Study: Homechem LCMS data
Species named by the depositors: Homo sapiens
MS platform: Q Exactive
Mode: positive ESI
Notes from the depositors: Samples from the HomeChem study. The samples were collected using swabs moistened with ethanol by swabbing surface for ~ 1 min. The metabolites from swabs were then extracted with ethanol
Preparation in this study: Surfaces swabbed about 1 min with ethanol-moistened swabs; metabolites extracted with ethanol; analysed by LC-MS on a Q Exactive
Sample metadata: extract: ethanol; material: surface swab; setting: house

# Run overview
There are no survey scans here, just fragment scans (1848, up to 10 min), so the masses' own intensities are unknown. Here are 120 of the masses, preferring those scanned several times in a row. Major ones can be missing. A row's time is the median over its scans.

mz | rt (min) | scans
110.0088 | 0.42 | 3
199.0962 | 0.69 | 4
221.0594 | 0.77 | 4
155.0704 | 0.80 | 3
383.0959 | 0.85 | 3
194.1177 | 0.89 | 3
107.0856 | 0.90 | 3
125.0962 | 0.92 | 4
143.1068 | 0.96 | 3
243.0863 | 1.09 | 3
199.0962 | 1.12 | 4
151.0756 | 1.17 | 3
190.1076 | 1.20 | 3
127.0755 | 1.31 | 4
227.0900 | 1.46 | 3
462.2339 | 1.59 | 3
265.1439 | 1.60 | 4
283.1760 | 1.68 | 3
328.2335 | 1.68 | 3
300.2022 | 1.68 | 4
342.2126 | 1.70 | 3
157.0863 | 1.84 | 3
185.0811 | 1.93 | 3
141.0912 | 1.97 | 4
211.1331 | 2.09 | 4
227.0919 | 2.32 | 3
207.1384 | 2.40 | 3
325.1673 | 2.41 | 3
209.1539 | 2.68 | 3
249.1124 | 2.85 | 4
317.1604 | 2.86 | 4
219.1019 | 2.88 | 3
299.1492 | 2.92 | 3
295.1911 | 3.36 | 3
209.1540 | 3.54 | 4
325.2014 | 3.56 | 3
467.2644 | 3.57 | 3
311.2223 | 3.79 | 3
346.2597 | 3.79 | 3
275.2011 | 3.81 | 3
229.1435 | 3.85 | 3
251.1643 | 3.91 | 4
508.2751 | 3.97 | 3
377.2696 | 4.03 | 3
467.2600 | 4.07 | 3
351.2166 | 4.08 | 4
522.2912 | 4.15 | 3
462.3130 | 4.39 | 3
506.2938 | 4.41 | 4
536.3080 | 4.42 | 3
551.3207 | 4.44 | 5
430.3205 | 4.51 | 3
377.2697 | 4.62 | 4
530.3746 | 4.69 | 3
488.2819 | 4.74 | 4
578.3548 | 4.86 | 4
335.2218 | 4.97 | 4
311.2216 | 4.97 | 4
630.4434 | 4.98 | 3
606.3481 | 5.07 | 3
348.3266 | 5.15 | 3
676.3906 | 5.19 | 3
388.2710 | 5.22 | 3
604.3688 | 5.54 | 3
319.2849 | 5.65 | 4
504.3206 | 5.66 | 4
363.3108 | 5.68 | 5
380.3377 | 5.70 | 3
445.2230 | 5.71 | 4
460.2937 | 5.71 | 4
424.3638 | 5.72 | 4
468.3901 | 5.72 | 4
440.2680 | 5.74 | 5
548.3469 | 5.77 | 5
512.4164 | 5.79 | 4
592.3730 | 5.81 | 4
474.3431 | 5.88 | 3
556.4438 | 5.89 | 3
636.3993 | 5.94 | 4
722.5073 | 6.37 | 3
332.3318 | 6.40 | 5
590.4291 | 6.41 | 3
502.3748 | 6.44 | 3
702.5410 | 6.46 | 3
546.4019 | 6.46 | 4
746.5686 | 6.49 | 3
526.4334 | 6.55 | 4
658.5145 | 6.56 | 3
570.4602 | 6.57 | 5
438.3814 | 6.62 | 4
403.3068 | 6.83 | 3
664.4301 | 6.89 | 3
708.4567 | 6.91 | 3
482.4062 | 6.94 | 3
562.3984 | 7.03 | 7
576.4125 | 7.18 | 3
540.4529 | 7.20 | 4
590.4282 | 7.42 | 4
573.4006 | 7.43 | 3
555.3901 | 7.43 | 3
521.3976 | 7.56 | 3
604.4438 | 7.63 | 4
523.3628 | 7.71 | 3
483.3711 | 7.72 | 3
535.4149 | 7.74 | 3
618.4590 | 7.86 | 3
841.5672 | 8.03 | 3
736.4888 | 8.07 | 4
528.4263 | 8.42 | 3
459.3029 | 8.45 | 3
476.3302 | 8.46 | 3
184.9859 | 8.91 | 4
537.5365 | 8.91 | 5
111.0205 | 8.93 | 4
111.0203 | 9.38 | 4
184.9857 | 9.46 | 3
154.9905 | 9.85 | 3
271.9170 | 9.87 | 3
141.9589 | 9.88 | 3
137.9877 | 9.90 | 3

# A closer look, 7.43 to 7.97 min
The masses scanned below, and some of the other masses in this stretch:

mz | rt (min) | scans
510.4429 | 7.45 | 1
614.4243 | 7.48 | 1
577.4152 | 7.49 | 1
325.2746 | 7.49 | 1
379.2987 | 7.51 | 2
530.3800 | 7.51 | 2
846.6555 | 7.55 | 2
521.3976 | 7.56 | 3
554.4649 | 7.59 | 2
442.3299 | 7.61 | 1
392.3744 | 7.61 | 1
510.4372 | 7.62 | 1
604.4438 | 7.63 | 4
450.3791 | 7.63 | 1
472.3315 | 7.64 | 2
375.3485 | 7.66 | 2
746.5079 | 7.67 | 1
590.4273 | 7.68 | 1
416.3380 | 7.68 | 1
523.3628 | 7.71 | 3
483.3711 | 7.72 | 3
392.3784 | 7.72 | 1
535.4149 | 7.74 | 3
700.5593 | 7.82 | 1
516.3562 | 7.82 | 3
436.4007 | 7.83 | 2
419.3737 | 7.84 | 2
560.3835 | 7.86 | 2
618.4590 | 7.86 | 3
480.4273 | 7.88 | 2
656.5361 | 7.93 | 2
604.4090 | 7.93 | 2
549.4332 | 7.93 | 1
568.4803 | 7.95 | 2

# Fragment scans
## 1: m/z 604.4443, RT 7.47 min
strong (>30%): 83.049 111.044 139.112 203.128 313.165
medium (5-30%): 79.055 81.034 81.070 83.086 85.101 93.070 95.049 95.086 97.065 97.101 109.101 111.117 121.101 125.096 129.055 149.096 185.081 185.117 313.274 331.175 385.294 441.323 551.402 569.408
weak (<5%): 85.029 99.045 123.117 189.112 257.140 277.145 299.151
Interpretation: Likely formula C32H58O9 ([M+NH4]+, ion C32H62NO9+). (p = 0.77).
Annotated peaks: 79.055: C6H7+; 81.034: C5H5O+; 81.070: C6H9+; 83.049: C5H7O+; 83.086: C6H11+; 85.101: C6H13+; 93.070: C7H9+; 95.049: C6H7O+; 95.086: C7H11+; 97.065: C6H9O+; 97.101: C7H13+; 109.101: C8H13+; 111.044: C6H7O2+; 111.117: C8H15+; 121.101: C9H13+; 123.117: C9H15+; 125.096: C8H13O+; 129.055: C6H9O3+; 139.112: C9H15O+; 149.096: C10H13O+; 185.081: C9H13O4+; 185.117: C10H17O3+; 203.128: C10H19O4+; 277.145: C16H21O4+; 313.165: C16H25O6+; 313.274: C19H37O3+; 331.175: C16H27O7+; 385.294: C22H41O5+; 441.323: C25H45O6+; 569.408: C32H57O8+ (loss of H2O + NH3)

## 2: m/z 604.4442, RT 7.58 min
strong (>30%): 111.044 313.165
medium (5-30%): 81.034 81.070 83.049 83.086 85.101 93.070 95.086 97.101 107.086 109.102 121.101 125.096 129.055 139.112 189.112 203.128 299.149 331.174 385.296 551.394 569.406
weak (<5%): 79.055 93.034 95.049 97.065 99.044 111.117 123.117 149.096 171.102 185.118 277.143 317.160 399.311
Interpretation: Likely formula C32H58O9 ([M+NH4]+, ion C32H62NO9+). (p = 0.78).
Annotated peaks: 81.034: C5H5O+; 81.070: C6H9+; 83.049: C5H7O+; 83.086: C6H11+; 85.101: C6H13+; 93.070: C7H9+; 95.049: C6H7O+; 95.086: C7H11+; 97.101: C7H13+; 107.086: C8H11+; 109.102: C8H13+; 111.044: C6H7O2+; 121.101: C9H13+; 123.117: C9H15+; 125.096: C8H13O+; 129.055: C6H9O3+; 139.112: C9H15O+; 189.112: C9H17O4+; 203.128: C10H19O4+; 277.143: C16H21O4+; 299.149: C15H23O6+; 313.165: C16H25O6+; 331.174: C16H27O7+; 385.296: C22H41O5+; 551.394: C32H55O7+ (loss of 2 H2O + NH3); 569.406: C32H57O8+ (loss of H2O + NH3)

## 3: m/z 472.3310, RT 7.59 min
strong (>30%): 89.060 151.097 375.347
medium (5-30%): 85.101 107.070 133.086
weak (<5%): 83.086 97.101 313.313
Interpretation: [M+NH4]+ of C22H46O7S; a weak lead is 2-[2-(2-hexadecoxyethoxy)ethoxy]ethyl hydrogen sulfate, CCCCCCCCCCCCCCCCOCCOCCOCCOS(=O)(=O)O or something close to it. (p = 0.65). Class: Organic sulfuric acids and derivatives.
Annotated peaks: 85.101: C6H13+; 89.060: C4H9O2+; 107.070: C4H11O3+; 133.086: C6H13O3+; 151.097: C6H15O4+; 375.347: C22H47O4+ (loss of H3NO3S)

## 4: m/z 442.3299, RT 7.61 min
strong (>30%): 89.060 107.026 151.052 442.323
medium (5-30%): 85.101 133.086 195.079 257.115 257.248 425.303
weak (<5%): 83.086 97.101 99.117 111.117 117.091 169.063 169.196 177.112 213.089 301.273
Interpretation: Ion formula probably C23H44N3O5+. The call may need more than this one scan.

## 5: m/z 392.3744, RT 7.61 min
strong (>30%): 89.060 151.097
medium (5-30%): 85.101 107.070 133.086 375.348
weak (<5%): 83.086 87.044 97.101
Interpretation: [M+NH4]+ of C22H46O4; probably 2-[2-(2-hexadecoxyethoxy)ethoxy]ethanol, CCCCCCCCCCCCCCCCOCCOCCOCCO or a near isomer. (p = 0.71). Class: Organooxygen compounds.
Annotated peaks: 85.101: C6H13+; 107.070: C4H11O3+; 151.097: C6H15O4+; 375.348: C22H47O4+ (loss of NH3)

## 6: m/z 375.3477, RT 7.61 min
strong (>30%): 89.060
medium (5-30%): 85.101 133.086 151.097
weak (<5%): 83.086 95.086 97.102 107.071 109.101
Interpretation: Elutes with scan 5, and together they fit one molecule, C22H46O4, as [M+NH4]+ there and [M+H]+ here. [M+H]+ of C22H46O4; probably 2-[2-(2-hexadecoxyethoxy)ethoxy]ethanol, CCCCCCCCCCCCCCCCOCCOCCOCCO or a near isomer. (p = 0.71). Class: Organooxygen compounds.
Annotated peaks: 85.101: C6H13+; 107.071: C4H11O3+; 151.097: C6H15O4+

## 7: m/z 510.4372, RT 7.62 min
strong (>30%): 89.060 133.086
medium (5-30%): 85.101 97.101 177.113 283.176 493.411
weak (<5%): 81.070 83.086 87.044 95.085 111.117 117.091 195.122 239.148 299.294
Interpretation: [M+NH4]+ of C27H56O7; a weak lead is CCCCCCCCCCCCCCCOCCOCCOCCOCCOCCOCCO or something close to it. (p = 0.50). Class: Organooxygen compounds.
Annotated peaks: 83.086: C6H11+; 85.101: C6H13+; 97.101: C7H13+; 111.117: C8H15+; 283.176: C12H27O7+; 493.411: C27H57O7+ (loss of NH3)

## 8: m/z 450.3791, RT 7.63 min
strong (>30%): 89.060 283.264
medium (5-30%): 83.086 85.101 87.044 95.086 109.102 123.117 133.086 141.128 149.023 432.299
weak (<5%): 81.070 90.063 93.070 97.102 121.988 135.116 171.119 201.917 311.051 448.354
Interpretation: Likely formula C24H48O6 ([M+NH4]+, ion C24H52NO6+). Much of the strong signal is not assigned to this ion.

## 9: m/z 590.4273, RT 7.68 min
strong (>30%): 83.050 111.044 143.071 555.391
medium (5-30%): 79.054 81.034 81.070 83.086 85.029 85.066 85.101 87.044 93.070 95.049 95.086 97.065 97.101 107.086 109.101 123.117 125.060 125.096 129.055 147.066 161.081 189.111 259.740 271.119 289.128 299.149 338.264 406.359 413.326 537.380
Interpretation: Likely formula C31H56O9 ([M+NH4]+, ion C31H60NO9+). A better scan would help confirm this. (p = 0.76).
Annotated peaks: 79.054: C6H7+; 81.034: C5H5O+; 81.070: C6H9+; 83.050: C5H7O+; 83.086: C6H11+; 85.029: C4H5O2+; 85.066: C5H9O+; 85.101: C6H13+; 87.044: C4H7O2+; 93.070: C7H9+; 95.049: C6H7O+; 95.086: C7H11+; 97.065: C6H9O+; 97.101: C7H13+; 107.086: C8H11+; 109.101: C8H13+; 111.044: C6H7O2+; 123.117: C9H15+; 125.060: C7H9O2+; 125.096: C8H13O+; 129.055: C6H9O3+; 143.071: C7H11O3+; 147.066: C6H11O4+; 161.081: C7H13O4+; 189.111: C9H17O4+; 271.119: C13H19O6+; 289.128: C13H21O7+; 299.149: C15H23O6+; 413.326: C24H45O5+; 537.380: C31H53O7+ (loss of 2 H2O + NH3); 555.391: C31H55O8+ (loss of H2O + NH3)

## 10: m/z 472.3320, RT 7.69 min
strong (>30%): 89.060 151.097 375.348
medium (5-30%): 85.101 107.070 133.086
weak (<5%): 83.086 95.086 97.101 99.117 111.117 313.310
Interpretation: [M+NH4]+ of C22H46O7S; a weak lead is 2-[2-(2-hexadecoxyethoxy)ethoxy]ethyl hydrogen sulfate, CCCCCCCCCCCCCCCCOCCOCCOCCOS(=O)(=O)O or something close to it. (p = 0.65). Class: Organic sulfuric acids and derivatives.
Annotated peaks: 85.101: C6H13+; 89.060: C4H9O2+; 107.070: C4H11O3+; 133.086: C6H13O3+; 151.097: C6H15O4+; 375.348: C22H47O4+ (loss of H3NO3S)

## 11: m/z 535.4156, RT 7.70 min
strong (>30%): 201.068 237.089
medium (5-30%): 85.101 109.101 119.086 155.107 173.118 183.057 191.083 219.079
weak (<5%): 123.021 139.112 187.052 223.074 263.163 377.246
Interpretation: By mass alone: 173.118 C9H17O3+, 155.107 C9H15O2+, 119.086 C9H11+, 109.101 C8H13+, 85.101 C6H13+.

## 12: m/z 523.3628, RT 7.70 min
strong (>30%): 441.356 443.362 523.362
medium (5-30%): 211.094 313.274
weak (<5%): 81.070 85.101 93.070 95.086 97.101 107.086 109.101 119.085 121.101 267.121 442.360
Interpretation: Ion formula probably C28H52NaO7+.
Annotated peaks: 81.070: C6H9+; 95.086: C7H11+; 109.101: C8H13+; 211.094: C9H16NaO4+; 267.121: C12H20NaO5+; 313.274: C19H37O3+; 441.356: C24H50NaO5+ (loss of C4H2O2); 523.362: C28H52NaO7+ precursor

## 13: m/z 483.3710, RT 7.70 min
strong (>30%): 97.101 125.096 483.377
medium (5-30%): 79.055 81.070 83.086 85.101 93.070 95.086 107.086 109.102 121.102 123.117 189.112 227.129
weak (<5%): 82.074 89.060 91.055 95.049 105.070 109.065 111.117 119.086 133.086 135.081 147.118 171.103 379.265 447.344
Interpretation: By mass alone: 171.103 C9H15O3+, 125.096 C8H13O+, 123.117 C9H15+, 121.102 C9H13+, 109.102 C8H13+, 107.086 C8H11+, 97.101 C7H13+, 95.086 C7H11+, 93.070 C7H9+, 89.060 C4H9O2+, 85.101 C6H13+, 83.086 C6H11+, 81.070 C6H9+, 79.055 C6H7+. Tentative formulas, best first: C28H51O6+ 0.43.

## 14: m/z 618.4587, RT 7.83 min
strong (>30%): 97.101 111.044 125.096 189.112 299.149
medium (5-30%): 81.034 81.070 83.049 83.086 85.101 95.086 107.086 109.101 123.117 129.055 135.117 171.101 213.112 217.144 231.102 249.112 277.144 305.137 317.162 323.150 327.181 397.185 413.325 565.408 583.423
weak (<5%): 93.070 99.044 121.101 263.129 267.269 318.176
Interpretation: Precursor loses H2O + NH3 to 583.423. Tentative formulas, best first: C33H64NO9+ 0.66. If C33H64NO9+: assigned ions: 583.423 C33H59O8+, 413.325 C24H45O5+, 327.181 C17H27O6+, 323.150 C17H23O6+, 305.137 C17H21O5+, 299.149 C15H23O6+, 277.144 C16H21O4+, 267.269 C18H35O+, 263.129 C15H19O4+, 249.112 C14H17O4+, 231.102 C14H15O3+, 217.144 C11H21O4+, 213.112 C11H17O4+, 189.112 C9H17O4+, 171.101 C9H15O3+, 135.117 C10H15+, 129.055 C6H9O3+, 125.096 C8H13O+, 123.117 C9H15+, 121.101 C9H13+, 111.044 C6H7O2+, 109.101 C8H13+, 107.086 C8H11+, 99.044 C5H7O2+, 97.101 C7H13+, 95.086 C7H11+, 93.070 C7H9+, 85.101 C6H13+, 83.086 C6H11+, 83.049 C5H7O+, 81.070 C6H9+, 81.034 C5H5O+.

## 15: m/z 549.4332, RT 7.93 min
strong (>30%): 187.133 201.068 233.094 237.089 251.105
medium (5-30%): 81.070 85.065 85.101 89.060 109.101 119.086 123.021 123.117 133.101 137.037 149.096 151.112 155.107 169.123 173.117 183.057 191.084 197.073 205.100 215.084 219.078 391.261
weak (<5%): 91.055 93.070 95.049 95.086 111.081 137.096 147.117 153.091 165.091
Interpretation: By mass alone: 173.117 C9H17O3+, 169.123 C10H17O2+, 155.107 C9H15O2+, 151.112 C10H15O+, 149.096 C10H13O+, 133.101 C10H13+, 123.117 C9H15+, 119.086 C9H11+, 109.101 C8H13+, 89.060 C4H9O2+, 85.101 C6H13+, 85.065 C5H9O+, 81.070 C6H9+.

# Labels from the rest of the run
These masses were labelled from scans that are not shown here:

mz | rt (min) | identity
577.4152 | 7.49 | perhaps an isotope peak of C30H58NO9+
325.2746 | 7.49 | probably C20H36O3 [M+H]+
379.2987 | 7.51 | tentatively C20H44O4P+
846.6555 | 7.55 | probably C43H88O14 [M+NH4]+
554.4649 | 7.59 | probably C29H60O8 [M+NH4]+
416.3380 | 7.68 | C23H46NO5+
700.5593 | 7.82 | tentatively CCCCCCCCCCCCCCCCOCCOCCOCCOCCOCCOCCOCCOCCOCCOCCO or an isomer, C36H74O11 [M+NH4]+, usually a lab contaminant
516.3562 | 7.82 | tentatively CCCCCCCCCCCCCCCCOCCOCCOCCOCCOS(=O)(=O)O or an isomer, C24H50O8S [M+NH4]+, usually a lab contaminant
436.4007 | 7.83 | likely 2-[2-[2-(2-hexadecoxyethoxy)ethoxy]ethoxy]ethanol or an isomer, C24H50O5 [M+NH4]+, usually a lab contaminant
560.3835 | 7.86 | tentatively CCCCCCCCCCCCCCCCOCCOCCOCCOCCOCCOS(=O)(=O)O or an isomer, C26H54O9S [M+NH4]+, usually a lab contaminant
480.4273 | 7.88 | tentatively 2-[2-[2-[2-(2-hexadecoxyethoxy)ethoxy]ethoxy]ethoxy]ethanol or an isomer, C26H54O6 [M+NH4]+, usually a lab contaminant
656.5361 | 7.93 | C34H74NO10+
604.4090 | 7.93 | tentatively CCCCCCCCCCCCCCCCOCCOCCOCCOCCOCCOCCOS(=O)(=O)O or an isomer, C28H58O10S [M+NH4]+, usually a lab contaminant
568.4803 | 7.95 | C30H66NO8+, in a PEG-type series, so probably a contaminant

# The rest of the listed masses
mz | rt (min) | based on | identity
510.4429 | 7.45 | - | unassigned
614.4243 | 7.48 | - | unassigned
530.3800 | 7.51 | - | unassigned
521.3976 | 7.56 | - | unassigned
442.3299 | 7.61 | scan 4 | tentatively C23H44N3O5+
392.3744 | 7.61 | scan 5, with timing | probably [M+NH4]+ of the molecule that gives 375.3485 (likely 2-[2-(2-hexadecoxyethoxy)ethoxy]ethanol or an isomer), usually a lab contaminant
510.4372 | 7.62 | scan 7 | tentatively CCCCCCCCCCCCCCCOCCOCCOCCOCCOCCOCCO or an isomer, C27H56O7 [M+NH4]+, usually a lab contaminant
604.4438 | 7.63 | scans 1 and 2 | probably C32H58O9 [M+NH4]+
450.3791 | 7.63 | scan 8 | probably C24H48O6 [M+NH4]+ (the spectrum may be mixed)
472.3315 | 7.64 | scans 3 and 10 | tentatively 2-[2-(2-hexadecoxyethoxy)ethoxy]ethyl hydrogen sulfate or an isomer, C22H46O7S [M+NH4]+, usually a lab contaminant
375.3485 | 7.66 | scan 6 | likely 2-[2-(2-hexadecoxyethoxy)ethoxy]ethanol or an isomer, C22H46O4 [M+H]+, usually a lab contaminant
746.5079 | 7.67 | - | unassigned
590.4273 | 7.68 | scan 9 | probably C31H56O9 [M+NH4]+
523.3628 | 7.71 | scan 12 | tentatively C28H52NaO7+
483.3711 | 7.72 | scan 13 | unassigned
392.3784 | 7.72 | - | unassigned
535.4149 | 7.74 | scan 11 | unassigned
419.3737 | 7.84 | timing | probably [M+H]+ of the molecule that gives 436.4007 (C24H50O5), usually a lab contaminant
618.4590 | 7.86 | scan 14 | unassigned
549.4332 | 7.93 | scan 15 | unassigned

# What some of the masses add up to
- At 7.66 min, 2 masses probably come from one molecule, likely 2-[2-(2-hexadecoxyethoxy)ethoxy]ethanol or an isomer (C22H46O4), usually a lab contaminant: 375.3485 [M+H]+ and 392.3744 [M+NH4]+.
- At 7.83 min, 2 masses probably come from one molecule, likely 2-[2-[2-(2-hexadecoxyethoxy)ethoxy]ethoxy]ethanol or an isomer (C24H50O5), usually a lab contaminant: 436.4007 [M+NH4]+ and 419.3737 [M+H]+.